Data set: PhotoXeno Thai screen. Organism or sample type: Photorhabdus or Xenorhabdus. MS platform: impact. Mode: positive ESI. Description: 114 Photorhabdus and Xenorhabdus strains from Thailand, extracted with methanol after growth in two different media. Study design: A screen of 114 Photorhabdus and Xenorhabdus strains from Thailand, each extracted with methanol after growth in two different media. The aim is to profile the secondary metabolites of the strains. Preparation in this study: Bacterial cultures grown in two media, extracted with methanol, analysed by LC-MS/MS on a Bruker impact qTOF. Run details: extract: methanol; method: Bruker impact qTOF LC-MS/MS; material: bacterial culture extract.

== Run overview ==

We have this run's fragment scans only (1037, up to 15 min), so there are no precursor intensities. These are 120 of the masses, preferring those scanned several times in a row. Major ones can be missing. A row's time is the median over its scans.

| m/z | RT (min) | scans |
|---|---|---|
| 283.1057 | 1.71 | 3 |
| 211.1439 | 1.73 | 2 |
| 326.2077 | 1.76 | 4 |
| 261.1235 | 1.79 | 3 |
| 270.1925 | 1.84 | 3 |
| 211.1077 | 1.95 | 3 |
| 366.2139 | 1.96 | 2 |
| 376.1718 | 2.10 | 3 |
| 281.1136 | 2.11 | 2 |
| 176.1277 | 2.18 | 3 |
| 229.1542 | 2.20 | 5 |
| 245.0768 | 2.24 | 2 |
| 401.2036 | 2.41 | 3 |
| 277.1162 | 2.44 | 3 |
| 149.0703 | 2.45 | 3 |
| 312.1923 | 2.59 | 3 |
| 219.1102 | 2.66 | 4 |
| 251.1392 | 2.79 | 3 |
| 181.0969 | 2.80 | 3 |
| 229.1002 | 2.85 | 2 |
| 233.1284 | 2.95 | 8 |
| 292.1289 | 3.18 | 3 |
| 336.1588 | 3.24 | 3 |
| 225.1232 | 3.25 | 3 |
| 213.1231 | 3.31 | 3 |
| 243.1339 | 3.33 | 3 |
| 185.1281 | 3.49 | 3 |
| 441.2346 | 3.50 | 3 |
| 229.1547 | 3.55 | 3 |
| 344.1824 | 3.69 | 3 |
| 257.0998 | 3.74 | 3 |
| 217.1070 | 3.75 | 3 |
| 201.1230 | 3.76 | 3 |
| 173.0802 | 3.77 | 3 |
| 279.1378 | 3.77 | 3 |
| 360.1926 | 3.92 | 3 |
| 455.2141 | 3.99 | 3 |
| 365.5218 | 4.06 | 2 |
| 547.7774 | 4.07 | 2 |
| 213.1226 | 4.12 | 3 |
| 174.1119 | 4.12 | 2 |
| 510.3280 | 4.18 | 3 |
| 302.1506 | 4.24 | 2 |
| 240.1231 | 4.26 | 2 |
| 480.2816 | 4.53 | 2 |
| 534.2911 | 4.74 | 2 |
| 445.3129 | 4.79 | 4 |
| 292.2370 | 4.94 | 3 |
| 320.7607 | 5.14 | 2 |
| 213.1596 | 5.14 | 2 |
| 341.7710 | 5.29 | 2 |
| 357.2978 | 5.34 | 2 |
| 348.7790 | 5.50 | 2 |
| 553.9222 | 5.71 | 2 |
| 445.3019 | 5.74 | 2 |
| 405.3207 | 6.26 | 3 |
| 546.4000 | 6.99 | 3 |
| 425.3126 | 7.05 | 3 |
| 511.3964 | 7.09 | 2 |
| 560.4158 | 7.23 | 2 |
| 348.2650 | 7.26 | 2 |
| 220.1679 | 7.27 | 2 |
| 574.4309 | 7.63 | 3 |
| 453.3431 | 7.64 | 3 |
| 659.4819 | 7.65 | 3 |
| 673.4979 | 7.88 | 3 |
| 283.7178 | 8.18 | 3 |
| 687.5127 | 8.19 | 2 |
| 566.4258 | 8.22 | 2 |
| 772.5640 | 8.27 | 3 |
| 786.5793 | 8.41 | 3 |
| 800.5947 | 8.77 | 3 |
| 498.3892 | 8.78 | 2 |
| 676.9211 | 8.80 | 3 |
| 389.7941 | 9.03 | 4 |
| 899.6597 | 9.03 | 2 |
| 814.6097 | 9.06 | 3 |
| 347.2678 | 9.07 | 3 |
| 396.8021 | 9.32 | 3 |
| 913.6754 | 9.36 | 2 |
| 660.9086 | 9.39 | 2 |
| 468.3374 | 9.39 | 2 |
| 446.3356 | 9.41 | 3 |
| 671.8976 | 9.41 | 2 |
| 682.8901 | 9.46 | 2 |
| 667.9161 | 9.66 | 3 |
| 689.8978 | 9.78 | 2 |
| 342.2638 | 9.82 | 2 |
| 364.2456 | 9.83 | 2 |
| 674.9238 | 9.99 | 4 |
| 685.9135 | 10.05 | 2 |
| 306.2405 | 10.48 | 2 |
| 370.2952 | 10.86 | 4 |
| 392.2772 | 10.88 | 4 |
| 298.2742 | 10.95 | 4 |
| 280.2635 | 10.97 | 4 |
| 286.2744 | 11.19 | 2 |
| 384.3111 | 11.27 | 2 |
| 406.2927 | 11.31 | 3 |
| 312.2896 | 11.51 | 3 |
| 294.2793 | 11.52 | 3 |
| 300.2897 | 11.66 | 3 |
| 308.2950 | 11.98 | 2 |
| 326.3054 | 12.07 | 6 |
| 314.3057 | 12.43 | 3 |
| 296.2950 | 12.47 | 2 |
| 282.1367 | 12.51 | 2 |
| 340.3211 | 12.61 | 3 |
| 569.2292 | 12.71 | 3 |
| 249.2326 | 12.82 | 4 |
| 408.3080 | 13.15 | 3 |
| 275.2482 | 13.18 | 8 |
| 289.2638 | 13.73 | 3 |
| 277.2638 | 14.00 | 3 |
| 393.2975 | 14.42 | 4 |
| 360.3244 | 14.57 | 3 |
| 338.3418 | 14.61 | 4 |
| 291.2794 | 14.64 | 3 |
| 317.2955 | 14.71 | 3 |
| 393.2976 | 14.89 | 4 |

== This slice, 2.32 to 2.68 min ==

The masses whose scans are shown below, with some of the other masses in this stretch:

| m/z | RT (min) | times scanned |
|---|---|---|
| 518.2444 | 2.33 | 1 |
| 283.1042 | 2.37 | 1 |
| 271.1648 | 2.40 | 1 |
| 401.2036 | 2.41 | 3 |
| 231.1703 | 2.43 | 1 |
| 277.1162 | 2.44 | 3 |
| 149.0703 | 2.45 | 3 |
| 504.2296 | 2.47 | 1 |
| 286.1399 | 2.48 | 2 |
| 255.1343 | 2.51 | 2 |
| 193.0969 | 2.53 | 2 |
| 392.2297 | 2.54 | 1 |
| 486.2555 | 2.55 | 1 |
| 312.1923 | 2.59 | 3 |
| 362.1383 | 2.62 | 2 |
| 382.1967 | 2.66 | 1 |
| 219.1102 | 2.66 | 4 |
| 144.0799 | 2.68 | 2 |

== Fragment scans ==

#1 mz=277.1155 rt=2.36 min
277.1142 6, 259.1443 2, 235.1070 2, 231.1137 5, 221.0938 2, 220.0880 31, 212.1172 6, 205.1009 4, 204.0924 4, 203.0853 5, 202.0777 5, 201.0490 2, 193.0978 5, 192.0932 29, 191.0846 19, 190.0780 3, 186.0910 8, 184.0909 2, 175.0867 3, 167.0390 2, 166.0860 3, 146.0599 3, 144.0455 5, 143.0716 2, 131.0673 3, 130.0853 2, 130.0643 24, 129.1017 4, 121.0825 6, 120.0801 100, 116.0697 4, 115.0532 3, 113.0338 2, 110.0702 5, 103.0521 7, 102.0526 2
Tentative composition C14H17N2O4+. A better scan would help confirm this.
Assigned peaks:
  103.0521 C8H7+
  120.0801 C8H10N+
  130.0643 C9H8N+
  186.0910 C12H12NO+
  231.1137 C13H15N2O2+
  277.1142 precursor

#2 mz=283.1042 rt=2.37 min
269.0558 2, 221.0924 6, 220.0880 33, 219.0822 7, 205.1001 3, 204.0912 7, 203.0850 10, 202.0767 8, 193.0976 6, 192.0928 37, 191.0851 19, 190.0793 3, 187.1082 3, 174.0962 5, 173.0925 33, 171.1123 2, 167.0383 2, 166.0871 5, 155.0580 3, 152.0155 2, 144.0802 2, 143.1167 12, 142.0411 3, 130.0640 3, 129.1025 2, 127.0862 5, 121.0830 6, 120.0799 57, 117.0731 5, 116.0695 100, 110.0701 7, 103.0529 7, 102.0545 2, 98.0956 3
Reads as calcium adduct ion (CaC13H23O2S+).

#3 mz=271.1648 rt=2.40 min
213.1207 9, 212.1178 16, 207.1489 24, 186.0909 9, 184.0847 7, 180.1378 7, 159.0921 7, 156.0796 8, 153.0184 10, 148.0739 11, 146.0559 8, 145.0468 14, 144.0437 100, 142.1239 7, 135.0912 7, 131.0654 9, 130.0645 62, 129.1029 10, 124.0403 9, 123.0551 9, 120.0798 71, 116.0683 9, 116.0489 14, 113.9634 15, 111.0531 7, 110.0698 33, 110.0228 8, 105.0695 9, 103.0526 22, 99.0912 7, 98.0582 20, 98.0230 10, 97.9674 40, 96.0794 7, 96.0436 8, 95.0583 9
Neutral losses: CH2O2 + H2O to 207.1489. Low-mass fragments fit 116.0683 C5H10NO2+, 99.0912 C5H11N2+. Formula candidates: C14H19N6+, score 0.23. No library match.

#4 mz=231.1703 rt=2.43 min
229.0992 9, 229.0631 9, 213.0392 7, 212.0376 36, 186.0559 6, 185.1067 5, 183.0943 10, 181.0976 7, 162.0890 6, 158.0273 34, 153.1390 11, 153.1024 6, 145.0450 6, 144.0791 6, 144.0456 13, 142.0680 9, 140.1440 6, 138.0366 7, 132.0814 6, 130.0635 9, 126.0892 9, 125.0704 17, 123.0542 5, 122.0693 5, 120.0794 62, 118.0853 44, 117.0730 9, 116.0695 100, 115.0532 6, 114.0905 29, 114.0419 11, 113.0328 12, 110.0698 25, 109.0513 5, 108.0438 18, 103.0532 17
Low-mass fragments fit 153.1390 C9H17N2+, 140.1440 C9H18N+, 118.0853 C5H12NO2+, 116.0695 C5H10NO2+. No formula scored well. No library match.

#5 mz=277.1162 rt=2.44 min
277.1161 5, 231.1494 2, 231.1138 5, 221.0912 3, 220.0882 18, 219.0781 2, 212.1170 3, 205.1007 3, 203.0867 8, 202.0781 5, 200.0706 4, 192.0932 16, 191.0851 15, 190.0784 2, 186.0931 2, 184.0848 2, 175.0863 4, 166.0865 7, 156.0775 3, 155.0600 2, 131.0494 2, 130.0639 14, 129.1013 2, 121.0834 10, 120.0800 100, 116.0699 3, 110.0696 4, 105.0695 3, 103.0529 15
Tentative composition C14H17N2O4+. A better scan would help confirm this.
Assigned peaks:
  103.0529 C8H7+
  120.0800 C8H10N+
  130.0639 C9H8N+
  166.0865 C9H12NO2+
  231.1138 C13H15N2O2+
  277.1161 precursor

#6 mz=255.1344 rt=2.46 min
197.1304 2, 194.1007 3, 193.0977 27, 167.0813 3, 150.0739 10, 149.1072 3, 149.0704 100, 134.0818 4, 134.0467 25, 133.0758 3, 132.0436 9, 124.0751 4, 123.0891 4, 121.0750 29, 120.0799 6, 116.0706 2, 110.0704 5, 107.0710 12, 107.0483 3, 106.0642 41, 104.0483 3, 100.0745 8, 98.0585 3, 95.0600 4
No formula scored well. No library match.

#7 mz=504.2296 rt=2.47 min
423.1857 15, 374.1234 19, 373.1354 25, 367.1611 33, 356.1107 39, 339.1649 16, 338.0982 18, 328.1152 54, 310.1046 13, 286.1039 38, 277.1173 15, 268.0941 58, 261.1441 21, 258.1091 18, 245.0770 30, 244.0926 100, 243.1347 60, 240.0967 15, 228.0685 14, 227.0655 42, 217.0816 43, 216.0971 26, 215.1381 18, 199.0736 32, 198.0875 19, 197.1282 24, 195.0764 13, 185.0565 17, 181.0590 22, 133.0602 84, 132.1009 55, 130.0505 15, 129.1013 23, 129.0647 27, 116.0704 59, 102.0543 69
C20H34N5O10+; most likely C20H33N5O10 as [M+H]+. No structure assigned.
Assigned peaks:
  102.0543 C4H8NO2+
  116.0704 C5H10NO2+
  129.0647 C5H9N2O2+
  130.0505 C5H8NO3+
  132.1009 C6H14NO2+
  133.0602 C4H9N2O3+
  181.0590 C8H9N2O3+
  195.0764 C9H11N2O3+
  197.1282 C10H17N2O2+
  199.0736 C13H11O2+
  215.1381 C10H19N2O3+
  216.0971 C8H14N3O4+
  217.0816 C8H13N2O5+
  227.0655 C9H11N2O5+
  240.0967 C10H14N3O4+
  277.1173 C14H17N2O4+
  286.1039 C11H16N3O6+
  423.1857 C19H27N4O7+

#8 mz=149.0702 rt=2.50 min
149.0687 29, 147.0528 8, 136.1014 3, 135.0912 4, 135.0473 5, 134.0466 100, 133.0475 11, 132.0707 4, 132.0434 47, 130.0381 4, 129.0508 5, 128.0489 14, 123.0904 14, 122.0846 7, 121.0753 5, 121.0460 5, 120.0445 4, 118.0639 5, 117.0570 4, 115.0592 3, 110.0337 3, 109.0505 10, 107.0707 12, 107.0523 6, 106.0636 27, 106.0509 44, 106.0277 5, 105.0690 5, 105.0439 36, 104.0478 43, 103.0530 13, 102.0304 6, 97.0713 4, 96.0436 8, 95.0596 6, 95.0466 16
Composition C8H9N2O+; not identified further.
Assigned peaks:
  95.0596 C5H7N2+
  96.0436 C5H6NO+
  104.0478 C7H6N+
  105.0439 C6H5N2+
  106.0277 C6H4NO+
  106.0636 C7H8N+
  120.0445 C7H6NO+
  121.0753 C7H9N2+
  132.0434 C8H6NO+
  149.0687 precursor

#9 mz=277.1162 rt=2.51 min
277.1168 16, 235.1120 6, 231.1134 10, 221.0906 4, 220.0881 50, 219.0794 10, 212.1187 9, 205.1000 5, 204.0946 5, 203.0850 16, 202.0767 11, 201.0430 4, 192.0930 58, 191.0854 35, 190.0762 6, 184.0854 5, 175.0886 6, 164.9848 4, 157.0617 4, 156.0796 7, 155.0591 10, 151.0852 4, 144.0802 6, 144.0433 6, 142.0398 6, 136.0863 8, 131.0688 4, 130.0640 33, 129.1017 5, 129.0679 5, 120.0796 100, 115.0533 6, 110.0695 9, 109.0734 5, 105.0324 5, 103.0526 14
Tentative composition C14H17N2O4+. A better scan would help confirm this. Some main peaks are unassigned, so the spectrum may be mixed.

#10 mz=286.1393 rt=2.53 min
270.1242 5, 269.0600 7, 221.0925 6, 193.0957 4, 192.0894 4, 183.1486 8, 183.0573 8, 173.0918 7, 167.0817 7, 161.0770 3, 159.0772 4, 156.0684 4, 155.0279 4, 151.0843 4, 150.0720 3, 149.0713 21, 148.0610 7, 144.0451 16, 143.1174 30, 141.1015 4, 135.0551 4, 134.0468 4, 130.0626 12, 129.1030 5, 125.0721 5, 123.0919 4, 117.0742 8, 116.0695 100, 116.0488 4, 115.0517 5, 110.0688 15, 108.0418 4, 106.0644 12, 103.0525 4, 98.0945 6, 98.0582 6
Low-mass fragments fit 116.0695 C5H10NO2+, 98.0945 C6H12N+. No formula scored well. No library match.

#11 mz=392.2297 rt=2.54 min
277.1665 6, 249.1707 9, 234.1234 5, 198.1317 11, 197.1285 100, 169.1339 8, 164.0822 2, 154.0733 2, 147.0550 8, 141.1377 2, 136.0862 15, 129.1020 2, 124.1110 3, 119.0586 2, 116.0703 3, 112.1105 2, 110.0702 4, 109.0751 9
Formula candidates: C24H30N3O2+, score 0.45. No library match.

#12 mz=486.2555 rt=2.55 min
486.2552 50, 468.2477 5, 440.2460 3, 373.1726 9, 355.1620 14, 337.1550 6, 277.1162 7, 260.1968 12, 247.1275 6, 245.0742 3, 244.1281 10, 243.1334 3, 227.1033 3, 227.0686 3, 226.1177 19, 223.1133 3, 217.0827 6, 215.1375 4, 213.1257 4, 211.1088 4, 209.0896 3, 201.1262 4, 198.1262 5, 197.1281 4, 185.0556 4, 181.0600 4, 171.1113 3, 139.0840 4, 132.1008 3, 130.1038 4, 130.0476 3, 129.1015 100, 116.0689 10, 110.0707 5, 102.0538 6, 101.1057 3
Tentative composition C21H36N5O8+. A better scan would help confirm this.
Assigned peaks:
  102.0538 C4H8NO2+
  110.0707 C5H8N3+
  116.0689 C5H10NO2+
  181.0600 C8H9N2O3+
  185.0556 C7H9N2O4+
  198.1262 C14H16N+
  201.1262 C14H17O+
  213.1257 C15H17O+
  226.1177 C10H16N3O3+
  244.1281 C10H18N3O4+
  247.1275 C10H19N2O5+
  277.1162 C14H17N2O4+
  468.2477 C21H34N5O7+
  486.2552 precursor

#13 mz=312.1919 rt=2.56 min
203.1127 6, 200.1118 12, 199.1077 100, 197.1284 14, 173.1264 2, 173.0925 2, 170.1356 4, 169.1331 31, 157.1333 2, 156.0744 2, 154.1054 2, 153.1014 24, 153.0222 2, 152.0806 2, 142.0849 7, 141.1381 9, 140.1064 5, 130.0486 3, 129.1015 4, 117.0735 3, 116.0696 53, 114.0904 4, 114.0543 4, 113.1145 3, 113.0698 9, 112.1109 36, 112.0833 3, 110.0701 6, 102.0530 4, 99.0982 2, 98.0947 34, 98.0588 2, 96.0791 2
Low-mass fragments fit 141.1381 C8H17N2+, 116.0696 C5H10NO2+, 112.1109 C7H14N+, 98.0947 C6H12N+. No formula scored well. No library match.

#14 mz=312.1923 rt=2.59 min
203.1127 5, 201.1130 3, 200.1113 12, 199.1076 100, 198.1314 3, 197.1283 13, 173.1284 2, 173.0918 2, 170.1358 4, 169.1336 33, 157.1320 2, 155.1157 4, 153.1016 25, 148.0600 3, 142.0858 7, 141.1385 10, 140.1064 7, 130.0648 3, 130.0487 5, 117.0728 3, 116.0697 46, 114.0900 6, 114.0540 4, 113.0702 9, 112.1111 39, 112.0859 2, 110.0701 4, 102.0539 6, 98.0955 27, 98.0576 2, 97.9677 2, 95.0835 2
Low-mass fragments fit 141.1385 C8H17N2+, 116.0697 C5H10NO2+, 112.1111 C7H14N+, 102.0539 C4H8NO2+, 98.0955 C6H12N+. No formula scored well. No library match.

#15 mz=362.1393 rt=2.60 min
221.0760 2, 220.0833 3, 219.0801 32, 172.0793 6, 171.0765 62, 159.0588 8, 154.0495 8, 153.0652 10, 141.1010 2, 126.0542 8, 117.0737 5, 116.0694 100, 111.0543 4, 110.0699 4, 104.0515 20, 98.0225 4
Tentatively Asp-Met-Pro, CSCCC(NC(=O)C(N)CC(=O)O)C(=O)N1CCCC1C(=O)O or a related isomer (C14H23N3O6S, [M+H]+). Class: Carboxylic acids and derivatives.
Assigned peaks:
  98.0225 C4H4NO2+
  104.0515 C4H10NS+
  116.0694 C5H10NO2+
  126.0542 C6H8NO2+
  153.0652 C7H9N2O2+
  154.0495 C7H8NO3+
  159.0588 C6H11N2OS+
  171.0765 C7H11N2O3+
Chance of each structure for C14H23N3O6S [M+H]+:
  Asp-Met-Pro, CSCCC(NC(=O)C(N)CC(=O)O)C(=O)N1CCCC1C(=O)O 0.41
  Met-Asp-Pro, CSCCC(N)C(=O)NC(CC(=O)O)C(=O)N1CCCC1C(=O)O 0.04
  not listed 0.55

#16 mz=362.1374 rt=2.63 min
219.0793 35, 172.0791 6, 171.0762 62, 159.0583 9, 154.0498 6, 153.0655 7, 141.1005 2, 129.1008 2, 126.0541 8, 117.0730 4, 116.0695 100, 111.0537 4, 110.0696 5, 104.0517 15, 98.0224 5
Tentatively Asp-Met-Pro, CSCCC(NC(=O)C(N)CC(=O)O)C(=O)N1CCCC1C(=O)O or a related isomer (C14H23N3O6S, [M+H]+). Class: Carboxylic acids and derivatives.
Assigned peaks:
  98.0224 C4H4NO2+
  104.0517 C4H10NS+
  110.0696 C5H8N3+
  111.0537 C5H7N2O+
  116.0695 C5H10NO2+
  126.0541 C6H8NO2+
  153.0655 C7H9N2O2+
  154.0498 C7H8NO3+
  159.0583 C6H11N2OS+
  171.0762 C7H11N2O3+
  219.0793 C8H15N2O3S+
Chance of each structure for C14H23N3O6S [M+H]+:
  Asp-Met-Pro, CSCCC(NC(=O)C(N)CC(=O)O)C(=O)N1CCCC1C(=O)O 0.41
  Met-Asp-Pro, CSCCC(N)C(=O)NC(CC(=O)O)C(=O)N1CCCC1C(=O)O 0.04
  not listed 0.55

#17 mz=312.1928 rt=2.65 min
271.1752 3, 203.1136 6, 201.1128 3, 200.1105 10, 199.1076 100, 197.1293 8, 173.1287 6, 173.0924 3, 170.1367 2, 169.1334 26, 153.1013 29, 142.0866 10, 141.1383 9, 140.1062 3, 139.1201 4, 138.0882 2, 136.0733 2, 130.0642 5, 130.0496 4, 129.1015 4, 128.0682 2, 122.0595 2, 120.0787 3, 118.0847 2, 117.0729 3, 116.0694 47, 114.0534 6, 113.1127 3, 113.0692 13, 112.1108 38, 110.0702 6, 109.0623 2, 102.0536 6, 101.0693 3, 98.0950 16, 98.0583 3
C15H26N3O4+; most likely C15H25N3O4 as [M+H]+. No structure assigned. Class: Carboxylic acids and derivatives.
Assigned peaks:
  98.0950 C6H12N+
  102.0536 C4H8NO2+
  110.0702 C5H8N3+
  112.1108 C7H14N+
  113.0692 C5H9N2O+
  114.0534 C5H8NO2+
  116.0694 C5H10NO2+
  130.0642 C9H8N+
  141.1383 C8H17N2+
  142.0866 C7H12NO2+
  153.1013 C8H13N2O+
  169.1334 C9H17N2O+
  173.1287 C8H17N2O2+
  197.1293 C10H17N2O2+
  199.1076 C9H15N2O3+
Chance of each structure for C15H25N3O4 [M+H]+:
  CC(C)CC1NC(C)N(CC(=O)N2CCCC2C(=O)O)C1=O (in silico) 0.14
  CC=C(NC(=O)C(N)CC(C)C)C(=O)N1CCCC1C(=O)O (in silico) 0.03
  not listed 0.83

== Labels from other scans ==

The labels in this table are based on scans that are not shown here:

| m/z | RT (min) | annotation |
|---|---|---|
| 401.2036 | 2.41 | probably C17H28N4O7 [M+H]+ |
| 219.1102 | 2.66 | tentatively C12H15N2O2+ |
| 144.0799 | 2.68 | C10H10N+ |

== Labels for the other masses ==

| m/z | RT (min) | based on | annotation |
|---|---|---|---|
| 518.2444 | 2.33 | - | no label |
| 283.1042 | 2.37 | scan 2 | probably a calcium adduct ion |
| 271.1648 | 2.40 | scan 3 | no label |
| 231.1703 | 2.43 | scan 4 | no label |
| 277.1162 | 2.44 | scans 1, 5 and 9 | tentatively C14H17N2O4+ |
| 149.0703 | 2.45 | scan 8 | C8H9N2O+ |
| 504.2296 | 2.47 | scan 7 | probably C20H33N5O10 [M+H]+ |
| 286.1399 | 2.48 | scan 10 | no label |
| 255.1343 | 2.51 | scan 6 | no label |
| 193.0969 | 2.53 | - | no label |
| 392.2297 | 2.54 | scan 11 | no label |
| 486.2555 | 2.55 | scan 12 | tentatively C21H36N5O8+ |
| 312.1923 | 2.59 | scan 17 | probably C15H25N3O4 [M+H]+ |
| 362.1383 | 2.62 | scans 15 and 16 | tentatively Asp-Met-Pro or an isomer, C14H23N3O6S [M+H]+ |
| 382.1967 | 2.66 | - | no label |